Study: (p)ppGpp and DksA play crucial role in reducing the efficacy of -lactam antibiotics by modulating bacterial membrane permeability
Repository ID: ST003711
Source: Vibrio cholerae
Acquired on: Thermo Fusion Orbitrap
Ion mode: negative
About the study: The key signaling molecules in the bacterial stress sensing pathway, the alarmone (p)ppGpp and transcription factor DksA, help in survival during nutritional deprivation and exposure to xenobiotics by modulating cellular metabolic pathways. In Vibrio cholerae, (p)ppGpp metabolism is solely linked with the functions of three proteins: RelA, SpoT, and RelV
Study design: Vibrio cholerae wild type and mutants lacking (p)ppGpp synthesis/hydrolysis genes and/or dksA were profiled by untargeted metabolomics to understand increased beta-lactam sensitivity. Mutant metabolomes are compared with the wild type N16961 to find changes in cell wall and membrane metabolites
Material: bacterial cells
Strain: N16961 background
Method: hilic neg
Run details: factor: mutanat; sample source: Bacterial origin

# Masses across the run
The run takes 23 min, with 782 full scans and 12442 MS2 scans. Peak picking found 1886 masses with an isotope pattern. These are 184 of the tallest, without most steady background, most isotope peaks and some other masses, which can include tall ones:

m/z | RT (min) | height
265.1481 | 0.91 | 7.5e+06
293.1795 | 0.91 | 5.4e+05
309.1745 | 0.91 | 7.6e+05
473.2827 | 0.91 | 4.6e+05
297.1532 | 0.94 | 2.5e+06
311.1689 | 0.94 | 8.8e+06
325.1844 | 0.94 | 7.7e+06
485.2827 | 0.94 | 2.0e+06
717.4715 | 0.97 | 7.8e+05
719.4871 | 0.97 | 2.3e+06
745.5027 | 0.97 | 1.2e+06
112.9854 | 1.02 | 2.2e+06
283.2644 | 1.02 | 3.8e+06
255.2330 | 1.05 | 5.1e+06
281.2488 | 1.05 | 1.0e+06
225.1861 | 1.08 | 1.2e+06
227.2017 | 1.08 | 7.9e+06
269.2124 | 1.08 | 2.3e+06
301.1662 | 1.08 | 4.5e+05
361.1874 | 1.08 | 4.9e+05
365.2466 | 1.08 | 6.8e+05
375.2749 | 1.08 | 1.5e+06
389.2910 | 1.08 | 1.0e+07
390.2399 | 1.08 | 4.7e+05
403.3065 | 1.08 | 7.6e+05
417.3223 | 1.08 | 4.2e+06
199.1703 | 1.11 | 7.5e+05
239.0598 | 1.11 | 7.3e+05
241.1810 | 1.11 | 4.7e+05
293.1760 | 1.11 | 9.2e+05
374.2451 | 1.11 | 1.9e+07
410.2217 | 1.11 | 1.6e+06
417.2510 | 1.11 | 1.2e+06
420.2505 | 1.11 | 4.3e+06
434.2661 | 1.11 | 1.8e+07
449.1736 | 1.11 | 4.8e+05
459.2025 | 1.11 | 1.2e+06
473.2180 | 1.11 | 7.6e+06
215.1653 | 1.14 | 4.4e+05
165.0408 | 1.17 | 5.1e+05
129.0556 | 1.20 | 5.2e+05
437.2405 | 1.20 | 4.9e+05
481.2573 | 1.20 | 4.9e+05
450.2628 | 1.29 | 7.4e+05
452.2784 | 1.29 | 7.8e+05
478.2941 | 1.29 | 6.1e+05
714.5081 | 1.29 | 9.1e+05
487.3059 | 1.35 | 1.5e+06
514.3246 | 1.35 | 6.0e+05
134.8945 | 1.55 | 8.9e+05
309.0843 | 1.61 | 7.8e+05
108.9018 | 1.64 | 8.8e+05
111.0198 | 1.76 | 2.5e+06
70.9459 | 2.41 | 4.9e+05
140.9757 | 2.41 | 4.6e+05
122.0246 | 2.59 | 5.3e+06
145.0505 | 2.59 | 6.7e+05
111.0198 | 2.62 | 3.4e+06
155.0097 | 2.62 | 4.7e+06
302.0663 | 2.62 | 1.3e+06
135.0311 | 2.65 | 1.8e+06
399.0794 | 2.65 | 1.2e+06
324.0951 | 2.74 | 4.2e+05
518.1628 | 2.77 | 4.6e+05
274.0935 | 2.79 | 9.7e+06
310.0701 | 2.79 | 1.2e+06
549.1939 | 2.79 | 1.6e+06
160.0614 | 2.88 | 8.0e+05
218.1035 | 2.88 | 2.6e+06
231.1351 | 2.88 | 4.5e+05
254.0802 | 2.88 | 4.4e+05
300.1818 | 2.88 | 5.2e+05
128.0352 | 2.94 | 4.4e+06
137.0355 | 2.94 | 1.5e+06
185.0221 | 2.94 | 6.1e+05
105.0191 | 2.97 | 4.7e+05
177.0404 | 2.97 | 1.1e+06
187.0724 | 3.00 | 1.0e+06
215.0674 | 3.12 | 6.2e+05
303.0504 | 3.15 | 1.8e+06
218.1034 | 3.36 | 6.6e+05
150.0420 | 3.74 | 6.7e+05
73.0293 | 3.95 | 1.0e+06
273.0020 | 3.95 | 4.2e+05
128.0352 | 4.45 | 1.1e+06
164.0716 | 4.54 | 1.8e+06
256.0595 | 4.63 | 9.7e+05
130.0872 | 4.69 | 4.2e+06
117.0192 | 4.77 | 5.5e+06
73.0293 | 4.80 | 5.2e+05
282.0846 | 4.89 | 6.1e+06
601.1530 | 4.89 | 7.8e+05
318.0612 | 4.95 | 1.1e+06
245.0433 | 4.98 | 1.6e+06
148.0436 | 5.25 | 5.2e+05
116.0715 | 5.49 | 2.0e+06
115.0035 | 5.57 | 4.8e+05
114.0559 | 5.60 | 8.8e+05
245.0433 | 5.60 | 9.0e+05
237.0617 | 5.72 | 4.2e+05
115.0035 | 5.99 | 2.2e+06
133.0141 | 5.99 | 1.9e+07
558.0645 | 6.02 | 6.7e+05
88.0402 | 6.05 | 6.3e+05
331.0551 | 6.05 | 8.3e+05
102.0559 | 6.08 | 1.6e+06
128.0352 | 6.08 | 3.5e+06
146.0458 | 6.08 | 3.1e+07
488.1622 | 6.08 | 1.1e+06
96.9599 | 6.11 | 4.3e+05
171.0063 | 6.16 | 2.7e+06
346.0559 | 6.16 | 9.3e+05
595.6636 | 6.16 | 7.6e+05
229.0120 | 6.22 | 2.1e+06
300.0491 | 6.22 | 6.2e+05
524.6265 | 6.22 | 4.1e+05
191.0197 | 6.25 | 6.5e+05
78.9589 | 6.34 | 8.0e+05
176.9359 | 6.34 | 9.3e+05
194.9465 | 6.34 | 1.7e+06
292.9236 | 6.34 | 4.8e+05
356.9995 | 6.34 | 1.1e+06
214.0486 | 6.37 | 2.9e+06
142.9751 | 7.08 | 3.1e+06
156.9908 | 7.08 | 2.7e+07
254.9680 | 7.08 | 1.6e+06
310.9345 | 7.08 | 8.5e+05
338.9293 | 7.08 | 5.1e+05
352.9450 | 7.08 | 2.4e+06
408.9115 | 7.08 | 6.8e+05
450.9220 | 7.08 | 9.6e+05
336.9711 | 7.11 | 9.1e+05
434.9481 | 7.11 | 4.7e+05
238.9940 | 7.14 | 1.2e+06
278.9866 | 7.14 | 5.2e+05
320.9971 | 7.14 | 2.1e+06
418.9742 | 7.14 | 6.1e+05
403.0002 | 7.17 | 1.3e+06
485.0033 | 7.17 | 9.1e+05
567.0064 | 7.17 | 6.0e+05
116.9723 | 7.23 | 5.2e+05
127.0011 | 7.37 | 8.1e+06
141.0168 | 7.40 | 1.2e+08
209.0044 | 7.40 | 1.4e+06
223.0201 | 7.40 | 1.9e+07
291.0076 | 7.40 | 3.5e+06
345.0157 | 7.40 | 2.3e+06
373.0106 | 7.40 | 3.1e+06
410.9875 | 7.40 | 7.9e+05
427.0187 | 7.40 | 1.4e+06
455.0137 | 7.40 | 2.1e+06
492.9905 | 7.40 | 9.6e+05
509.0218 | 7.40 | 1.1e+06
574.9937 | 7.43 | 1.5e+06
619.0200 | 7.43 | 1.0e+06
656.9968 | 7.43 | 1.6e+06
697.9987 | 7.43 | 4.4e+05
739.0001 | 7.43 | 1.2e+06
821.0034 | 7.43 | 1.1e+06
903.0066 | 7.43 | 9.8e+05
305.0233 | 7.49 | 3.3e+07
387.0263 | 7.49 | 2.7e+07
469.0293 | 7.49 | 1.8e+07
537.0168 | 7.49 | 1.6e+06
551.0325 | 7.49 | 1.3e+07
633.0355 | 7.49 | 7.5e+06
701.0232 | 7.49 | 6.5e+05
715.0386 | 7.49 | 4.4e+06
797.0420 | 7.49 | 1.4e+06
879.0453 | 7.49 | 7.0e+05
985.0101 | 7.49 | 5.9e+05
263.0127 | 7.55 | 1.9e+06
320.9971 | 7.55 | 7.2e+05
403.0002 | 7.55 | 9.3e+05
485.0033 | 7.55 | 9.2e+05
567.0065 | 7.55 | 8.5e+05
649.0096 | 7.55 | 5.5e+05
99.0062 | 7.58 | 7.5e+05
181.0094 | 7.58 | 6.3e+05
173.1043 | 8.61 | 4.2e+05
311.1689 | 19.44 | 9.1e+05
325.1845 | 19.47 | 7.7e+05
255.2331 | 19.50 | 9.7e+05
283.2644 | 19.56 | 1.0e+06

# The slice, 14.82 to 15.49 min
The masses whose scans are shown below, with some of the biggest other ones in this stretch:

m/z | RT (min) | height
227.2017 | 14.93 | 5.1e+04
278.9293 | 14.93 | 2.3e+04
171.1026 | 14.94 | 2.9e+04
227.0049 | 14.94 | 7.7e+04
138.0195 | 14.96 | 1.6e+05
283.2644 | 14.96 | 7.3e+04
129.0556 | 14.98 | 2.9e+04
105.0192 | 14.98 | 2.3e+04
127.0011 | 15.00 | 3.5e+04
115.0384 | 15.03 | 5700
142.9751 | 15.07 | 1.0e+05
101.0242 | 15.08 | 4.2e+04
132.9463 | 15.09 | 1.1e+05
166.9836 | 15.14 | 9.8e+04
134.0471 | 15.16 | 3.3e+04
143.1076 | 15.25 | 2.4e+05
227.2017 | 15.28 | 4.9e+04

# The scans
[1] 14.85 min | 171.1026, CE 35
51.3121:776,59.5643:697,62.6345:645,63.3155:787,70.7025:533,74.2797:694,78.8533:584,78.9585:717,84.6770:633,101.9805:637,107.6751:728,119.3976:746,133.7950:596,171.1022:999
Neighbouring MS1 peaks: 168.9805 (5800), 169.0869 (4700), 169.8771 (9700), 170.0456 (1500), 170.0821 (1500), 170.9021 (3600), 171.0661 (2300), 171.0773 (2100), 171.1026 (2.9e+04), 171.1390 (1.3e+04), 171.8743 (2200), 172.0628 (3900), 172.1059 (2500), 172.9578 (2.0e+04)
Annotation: Ion formula C9H15O3-; adduct and structure open. A better scan would help confirm this. Much of the strong signal is not assigned to this ion.

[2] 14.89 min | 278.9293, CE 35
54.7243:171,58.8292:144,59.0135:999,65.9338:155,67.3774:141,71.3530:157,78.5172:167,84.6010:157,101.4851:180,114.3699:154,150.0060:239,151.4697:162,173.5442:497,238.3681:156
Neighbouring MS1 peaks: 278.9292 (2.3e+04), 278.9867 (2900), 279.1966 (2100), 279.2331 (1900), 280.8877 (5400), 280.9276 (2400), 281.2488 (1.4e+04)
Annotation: Likely salt cluster ion: C4H6O8ClNaK-. A better scan would help confirm this. (p = 0.94)

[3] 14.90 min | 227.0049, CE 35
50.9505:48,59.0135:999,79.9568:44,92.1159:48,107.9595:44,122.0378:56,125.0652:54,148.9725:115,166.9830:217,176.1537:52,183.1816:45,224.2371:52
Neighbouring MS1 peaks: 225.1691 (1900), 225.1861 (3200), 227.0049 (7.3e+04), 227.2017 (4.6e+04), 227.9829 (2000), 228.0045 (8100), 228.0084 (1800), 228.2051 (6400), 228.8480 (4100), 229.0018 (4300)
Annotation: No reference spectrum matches. No confident formula. Neutral losses: C2H4O2 to 166.9830.

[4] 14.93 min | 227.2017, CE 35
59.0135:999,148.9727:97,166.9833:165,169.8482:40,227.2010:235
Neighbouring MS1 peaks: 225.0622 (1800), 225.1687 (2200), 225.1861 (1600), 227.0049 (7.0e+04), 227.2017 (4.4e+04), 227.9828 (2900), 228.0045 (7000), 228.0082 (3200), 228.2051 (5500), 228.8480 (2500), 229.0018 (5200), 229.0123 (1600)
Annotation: Ion C14H27O2-, likely [M-H]- of C14H28O2; structure open. (p = 0.94). Class: Fatty Acyls.
Chance of each structure for C14H28O2 [M-H]-: 0.11 Dodecyl acetate, CCCCCCCCCCCCOC(C)=O | 0.10 Myristic acid, CCCCCCCCCCCCCC(=O)O | 0.79 not listed

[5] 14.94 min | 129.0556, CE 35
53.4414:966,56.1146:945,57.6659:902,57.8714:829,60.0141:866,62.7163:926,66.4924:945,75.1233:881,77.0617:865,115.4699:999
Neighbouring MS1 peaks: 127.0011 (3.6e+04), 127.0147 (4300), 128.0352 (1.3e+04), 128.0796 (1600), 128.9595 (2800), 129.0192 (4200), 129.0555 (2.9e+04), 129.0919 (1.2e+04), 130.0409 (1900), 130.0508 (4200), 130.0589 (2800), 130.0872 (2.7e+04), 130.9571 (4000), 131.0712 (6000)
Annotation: Ion formula probably C6H9O3-. A better scan would help confirm this. Much of the strong signal is not assigned to this ion.

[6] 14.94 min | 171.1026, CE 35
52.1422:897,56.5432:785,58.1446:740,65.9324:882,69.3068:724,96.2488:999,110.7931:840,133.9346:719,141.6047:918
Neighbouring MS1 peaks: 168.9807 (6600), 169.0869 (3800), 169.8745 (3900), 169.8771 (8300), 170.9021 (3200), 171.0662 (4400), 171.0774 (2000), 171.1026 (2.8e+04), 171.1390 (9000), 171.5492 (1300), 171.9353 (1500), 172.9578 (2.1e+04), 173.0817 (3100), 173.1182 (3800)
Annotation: Ion formula probably C9H15O3-. A better scan would help confirm this. Much of the strong signal is not assigned to this ion.

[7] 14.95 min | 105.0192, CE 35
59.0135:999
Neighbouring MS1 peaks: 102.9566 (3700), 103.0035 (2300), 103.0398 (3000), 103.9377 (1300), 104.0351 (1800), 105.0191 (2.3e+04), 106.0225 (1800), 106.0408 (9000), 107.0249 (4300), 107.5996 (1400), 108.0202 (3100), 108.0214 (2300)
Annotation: Ion formula C3H5O4-; adduct and structure open. A better scan would help confirm this. (p = 0.98)

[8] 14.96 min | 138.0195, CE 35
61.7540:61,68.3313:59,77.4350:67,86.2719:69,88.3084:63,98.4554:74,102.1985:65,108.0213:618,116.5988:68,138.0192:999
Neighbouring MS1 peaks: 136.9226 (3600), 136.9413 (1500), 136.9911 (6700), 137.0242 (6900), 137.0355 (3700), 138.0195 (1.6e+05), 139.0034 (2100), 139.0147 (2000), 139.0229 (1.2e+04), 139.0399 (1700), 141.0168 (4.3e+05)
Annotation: Ion formula C6H4NO3-; adduct and structure open. A better scan would help confirm this.

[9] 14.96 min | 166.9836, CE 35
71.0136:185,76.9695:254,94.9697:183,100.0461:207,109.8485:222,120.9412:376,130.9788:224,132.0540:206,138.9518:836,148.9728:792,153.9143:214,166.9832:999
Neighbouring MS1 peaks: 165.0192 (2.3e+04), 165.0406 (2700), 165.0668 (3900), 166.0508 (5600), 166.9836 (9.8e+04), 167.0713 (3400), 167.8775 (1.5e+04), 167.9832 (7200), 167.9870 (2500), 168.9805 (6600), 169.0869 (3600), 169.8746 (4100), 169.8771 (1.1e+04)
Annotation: Likely inorganic or metal-containing ion. (p = 0.80)

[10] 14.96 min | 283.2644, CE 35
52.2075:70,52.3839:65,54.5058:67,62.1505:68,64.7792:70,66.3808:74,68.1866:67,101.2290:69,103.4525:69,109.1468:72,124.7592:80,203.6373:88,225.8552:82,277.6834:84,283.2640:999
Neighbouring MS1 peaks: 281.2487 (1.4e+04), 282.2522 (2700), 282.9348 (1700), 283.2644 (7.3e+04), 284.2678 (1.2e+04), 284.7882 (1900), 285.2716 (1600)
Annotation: Ion formula probably C18H35O2-. A better scan would help confirm this.

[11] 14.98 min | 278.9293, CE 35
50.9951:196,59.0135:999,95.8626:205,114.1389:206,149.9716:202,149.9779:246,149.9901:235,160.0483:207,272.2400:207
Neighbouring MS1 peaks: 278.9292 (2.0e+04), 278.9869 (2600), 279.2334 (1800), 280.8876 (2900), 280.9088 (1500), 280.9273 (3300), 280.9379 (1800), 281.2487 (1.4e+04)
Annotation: Likely salt cluster ion: C4H6O8ClNaK-. A better scan would help confirm this. (p = 0.94)

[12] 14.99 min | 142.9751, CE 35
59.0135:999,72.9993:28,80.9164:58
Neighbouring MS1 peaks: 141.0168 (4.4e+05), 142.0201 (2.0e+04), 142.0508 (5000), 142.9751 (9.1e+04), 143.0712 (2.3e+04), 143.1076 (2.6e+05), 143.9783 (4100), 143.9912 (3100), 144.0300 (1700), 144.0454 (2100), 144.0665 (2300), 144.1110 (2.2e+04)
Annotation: Ion formula probably C2H4ClO5-. This ion alone may not settle the call. (p = 0.86) The spectrum may be mixed.

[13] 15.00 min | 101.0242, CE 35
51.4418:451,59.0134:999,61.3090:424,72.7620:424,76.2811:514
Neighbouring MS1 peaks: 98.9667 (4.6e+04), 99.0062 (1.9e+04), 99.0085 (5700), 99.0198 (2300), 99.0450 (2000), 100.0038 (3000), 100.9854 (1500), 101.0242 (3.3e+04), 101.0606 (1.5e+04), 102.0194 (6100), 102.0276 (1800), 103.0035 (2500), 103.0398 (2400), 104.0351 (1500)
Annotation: Ion formula C4H5O3-; adduct and structure open. A better scan would help confirm this. Much of the strong signal is not assigned to this ion.

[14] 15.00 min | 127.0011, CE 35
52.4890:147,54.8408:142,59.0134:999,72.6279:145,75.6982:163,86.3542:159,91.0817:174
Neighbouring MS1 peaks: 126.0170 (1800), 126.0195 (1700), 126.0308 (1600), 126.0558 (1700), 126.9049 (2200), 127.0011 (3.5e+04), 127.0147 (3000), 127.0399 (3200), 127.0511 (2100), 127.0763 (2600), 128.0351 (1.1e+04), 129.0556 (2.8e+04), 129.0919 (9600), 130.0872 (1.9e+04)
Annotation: Ion C3H4NaO4-, likely [M+Na-2H]- of C3H6O4; structure open. This ion alone may not settle the call. (p = 0.81)

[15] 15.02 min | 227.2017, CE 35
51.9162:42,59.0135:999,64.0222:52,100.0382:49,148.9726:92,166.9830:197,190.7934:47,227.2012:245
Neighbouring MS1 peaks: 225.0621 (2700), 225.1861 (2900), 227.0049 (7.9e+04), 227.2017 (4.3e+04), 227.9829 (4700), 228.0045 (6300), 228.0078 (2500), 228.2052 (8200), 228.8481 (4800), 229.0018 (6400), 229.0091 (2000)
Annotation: Ion C14H27O2-, likely [M-H]- of C14H28O2; structure open. (p = 0.94). Class: Fatty Acyls.
Chance of each structure for C14H28O2 [M-H]-: 0.11 Dodecyl acetate, CCCCCCCCCCCCOC(C)=O | 0.10 Myristic acid, CCCCCCCCCCCCCC(=O)O | 0.79 not listed

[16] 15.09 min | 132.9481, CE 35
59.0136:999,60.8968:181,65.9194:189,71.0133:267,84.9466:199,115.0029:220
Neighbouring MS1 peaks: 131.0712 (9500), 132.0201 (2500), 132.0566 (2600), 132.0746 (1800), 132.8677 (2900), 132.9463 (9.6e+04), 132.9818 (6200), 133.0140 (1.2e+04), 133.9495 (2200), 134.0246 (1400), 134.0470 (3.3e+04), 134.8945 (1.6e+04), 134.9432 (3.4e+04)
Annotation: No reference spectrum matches. No confident formula.

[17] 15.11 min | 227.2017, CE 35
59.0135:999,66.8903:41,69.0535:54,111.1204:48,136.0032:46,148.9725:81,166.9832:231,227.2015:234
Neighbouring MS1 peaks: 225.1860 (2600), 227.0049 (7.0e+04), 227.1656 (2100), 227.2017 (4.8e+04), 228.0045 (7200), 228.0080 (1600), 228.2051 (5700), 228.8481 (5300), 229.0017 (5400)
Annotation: Ion C14H27O2-, likely [M-H]- of C14H28O2; structure open. (p = 0.94). Class: Fatty Acyls.
Chance of each structure for C14H28O2 [M-H]-: 0.11 Dodecyl acetate, CCCCCCCCCCCCOC(C)=O | 0.10 Myristic acid, CCCCCCCCCCCCCC(=O)O | 0.79 not listed

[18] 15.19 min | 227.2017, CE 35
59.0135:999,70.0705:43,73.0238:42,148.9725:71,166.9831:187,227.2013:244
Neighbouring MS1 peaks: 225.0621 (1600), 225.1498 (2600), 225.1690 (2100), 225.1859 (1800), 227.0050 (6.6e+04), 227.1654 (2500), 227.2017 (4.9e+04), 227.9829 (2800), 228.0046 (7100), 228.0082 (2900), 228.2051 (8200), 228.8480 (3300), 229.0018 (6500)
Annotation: Ion C14H27O2-, likely [M-H]- of C14H28O2; structure open. (p = 0.94). Class: Fatty Acyls.
Chance of each structure for C14H28O2 [M-H]-: 0.11 Dodecyl acetate, CCCCCCCCCCCCOC(C)=O | 0.10 Myristic acid, CCCCCCCCCCCCCC(=O)O | 0.79 not listed

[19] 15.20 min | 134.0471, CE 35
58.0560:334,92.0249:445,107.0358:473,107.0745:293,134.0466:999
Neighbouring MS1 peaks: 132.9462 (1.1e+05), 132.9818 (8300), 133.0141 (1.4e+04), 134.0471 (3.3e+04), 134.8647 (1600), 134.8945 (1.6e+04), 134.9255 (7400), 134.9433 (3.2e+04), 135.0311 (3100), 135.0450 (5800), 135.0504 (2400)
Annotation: Ion formula C5H4N5-; adduct and structure open. (p = 1.00)

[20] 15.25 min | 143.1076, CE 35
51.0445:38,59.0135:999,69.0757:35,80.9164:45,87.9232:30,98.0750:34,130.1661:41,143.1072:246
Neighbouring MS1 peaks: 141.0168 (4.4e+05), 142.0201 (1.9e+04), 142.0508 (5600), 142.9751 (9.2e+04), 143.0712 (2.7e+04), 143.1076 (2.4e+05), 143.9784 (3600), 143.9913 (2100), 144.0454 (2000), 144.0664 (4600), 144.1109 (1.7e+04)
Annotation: Ion C8H15O2-, likely [M-H]- of C8H16O2; structure open. (p = 0.95).
Chance of each structure for C8H16O2 [M-H]-: 0.25 Hexyl acetate, CCCCCCOC(C)=O | 0.75 not listed

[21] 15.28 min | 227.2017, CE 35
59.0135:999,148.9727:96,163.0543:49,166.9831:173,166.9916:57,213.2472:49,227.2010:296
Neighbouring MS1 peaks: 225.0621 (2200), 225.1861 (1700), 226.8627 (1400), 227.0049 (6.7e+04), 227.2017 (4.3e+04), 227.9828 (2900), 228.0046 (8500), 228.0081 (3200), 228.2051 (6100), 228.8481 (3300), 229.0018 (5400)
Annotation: Ion C14H27O2-, likely [M-H]- of C14H28O2; structure open. (p = 0.94). Class: Fatty Acyls.
Chance of each structure for C14H28O2 [M-H]-: 0.11 Dodecyl acetate, CCCCCCCCCCCCOC(C)=O | 0.10 Myristic acid, CCCCCCCCCCCCCC(=O)O | 0.79 not listed

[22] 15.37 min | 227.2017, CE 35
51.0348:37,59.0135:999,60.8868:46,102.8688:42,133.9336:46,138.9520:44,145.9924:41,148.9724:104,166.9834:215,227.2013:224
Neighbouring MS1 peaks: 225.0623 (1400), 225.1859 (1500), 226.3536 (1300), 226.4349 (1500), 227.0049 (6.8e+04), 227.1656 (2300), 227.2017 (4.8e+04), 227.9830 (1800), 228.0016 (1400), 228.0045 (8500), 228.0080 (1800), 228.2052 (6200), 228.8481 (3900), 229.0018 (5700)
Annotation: Ion C14H27O2-, likely [M-H]- of C14H28O2; structure open. (p = 0.93). Class: Fatty Acyls.
Chance of each structure for C14H28O2 [M-H]-: 0.11 Dodecyl acetate, CCCCCCCCCCCCOC(C)=O | 0.10 Myristic acid, CCCCCCCCCCCCCC(=O)O | 0.79 not listed

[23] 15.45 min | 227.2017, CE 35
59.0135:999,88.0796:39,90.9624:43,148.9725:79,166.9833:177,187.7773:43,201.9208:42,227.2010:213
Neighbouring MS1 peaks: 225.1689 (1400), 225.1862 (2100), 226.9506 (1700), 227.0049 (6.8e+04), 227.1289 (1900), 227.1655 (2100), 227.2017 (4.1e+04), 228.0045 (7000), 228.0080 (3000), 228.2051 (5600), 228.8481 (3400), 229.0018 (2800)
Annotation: Ion C14H27O2-, likely [M-H]- of C14H28O2; structure open. (p = 0.94). Class: Fatty Acyls.
Chance of each structure for C14H28O2 [M-H]-: 0.11 Dodecyl acetate, CCCCCCCCCCCCOC(C)=O | 0.10 Myristic acid, CCCCCCCCCCCCCC(=O)O | 0.79 not listed

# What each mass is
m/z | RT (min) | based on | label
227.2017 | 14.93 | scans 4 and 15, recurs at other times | probably C14H28O2 [M-H]- (perhaps background, or a peak's tail)
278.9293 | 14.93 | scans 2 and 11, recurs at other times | probably a salt cluster ion (perhaps background, or a peak's tail)
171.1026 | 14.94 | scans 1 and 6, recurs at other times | probably C9H15O3- (the spectrum may be mixed) (perhaps background, or a peak's tail)
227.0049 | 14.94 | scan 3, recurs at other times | unknown (perhaps background, or a peak's tail)
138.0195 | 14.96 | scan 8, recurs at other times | probably C6H4NO3- (perhaps background, or a peak's tail)
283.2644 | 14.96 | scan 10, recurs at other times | tentatively C18H35O2- (perhaps background, or a peak's tail)
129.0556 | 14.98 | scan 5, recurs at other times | tentatively C6H9O3- (the spectrum may be mixed) (perhaps background, or a peak's tail)
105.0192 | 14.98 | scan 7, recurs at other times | probably C3H5O4- (perhaps background, or a peak's tail)
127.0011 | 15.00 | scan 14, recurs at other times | probably C3H6O4 [M+Na-2H]- (perhaps background, or a peak's tail)
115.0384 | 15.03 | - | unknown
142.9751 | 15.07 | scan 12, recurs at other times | tentatively C2H4ClO5- (the spectrum may be mixed) (perhaps background, or a peak's tail)
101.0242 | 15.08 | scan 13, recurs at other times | probably C4H5O3- (the spectrum may be mixed) (perhaps background, or a peak's tail)
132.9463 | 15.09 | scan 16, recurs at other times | unknown (perhaps background, or a peak's tail)
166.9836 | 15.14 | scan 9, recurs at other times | probably an inorganic or metal-containing ion (perhaps background, or a peak's tail)
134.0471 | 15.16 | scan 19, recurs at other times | C5H4N5- (perhaps background, or a peak's tail)
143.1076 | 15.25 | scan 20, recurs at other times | probably C8H16O2 [M-H]- (perhaps background, or a peak's tail)
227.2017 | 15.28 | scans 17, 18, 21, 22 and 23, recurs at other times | probably C14H28O2 [M-H]- (perhaps background, or a peak's tail)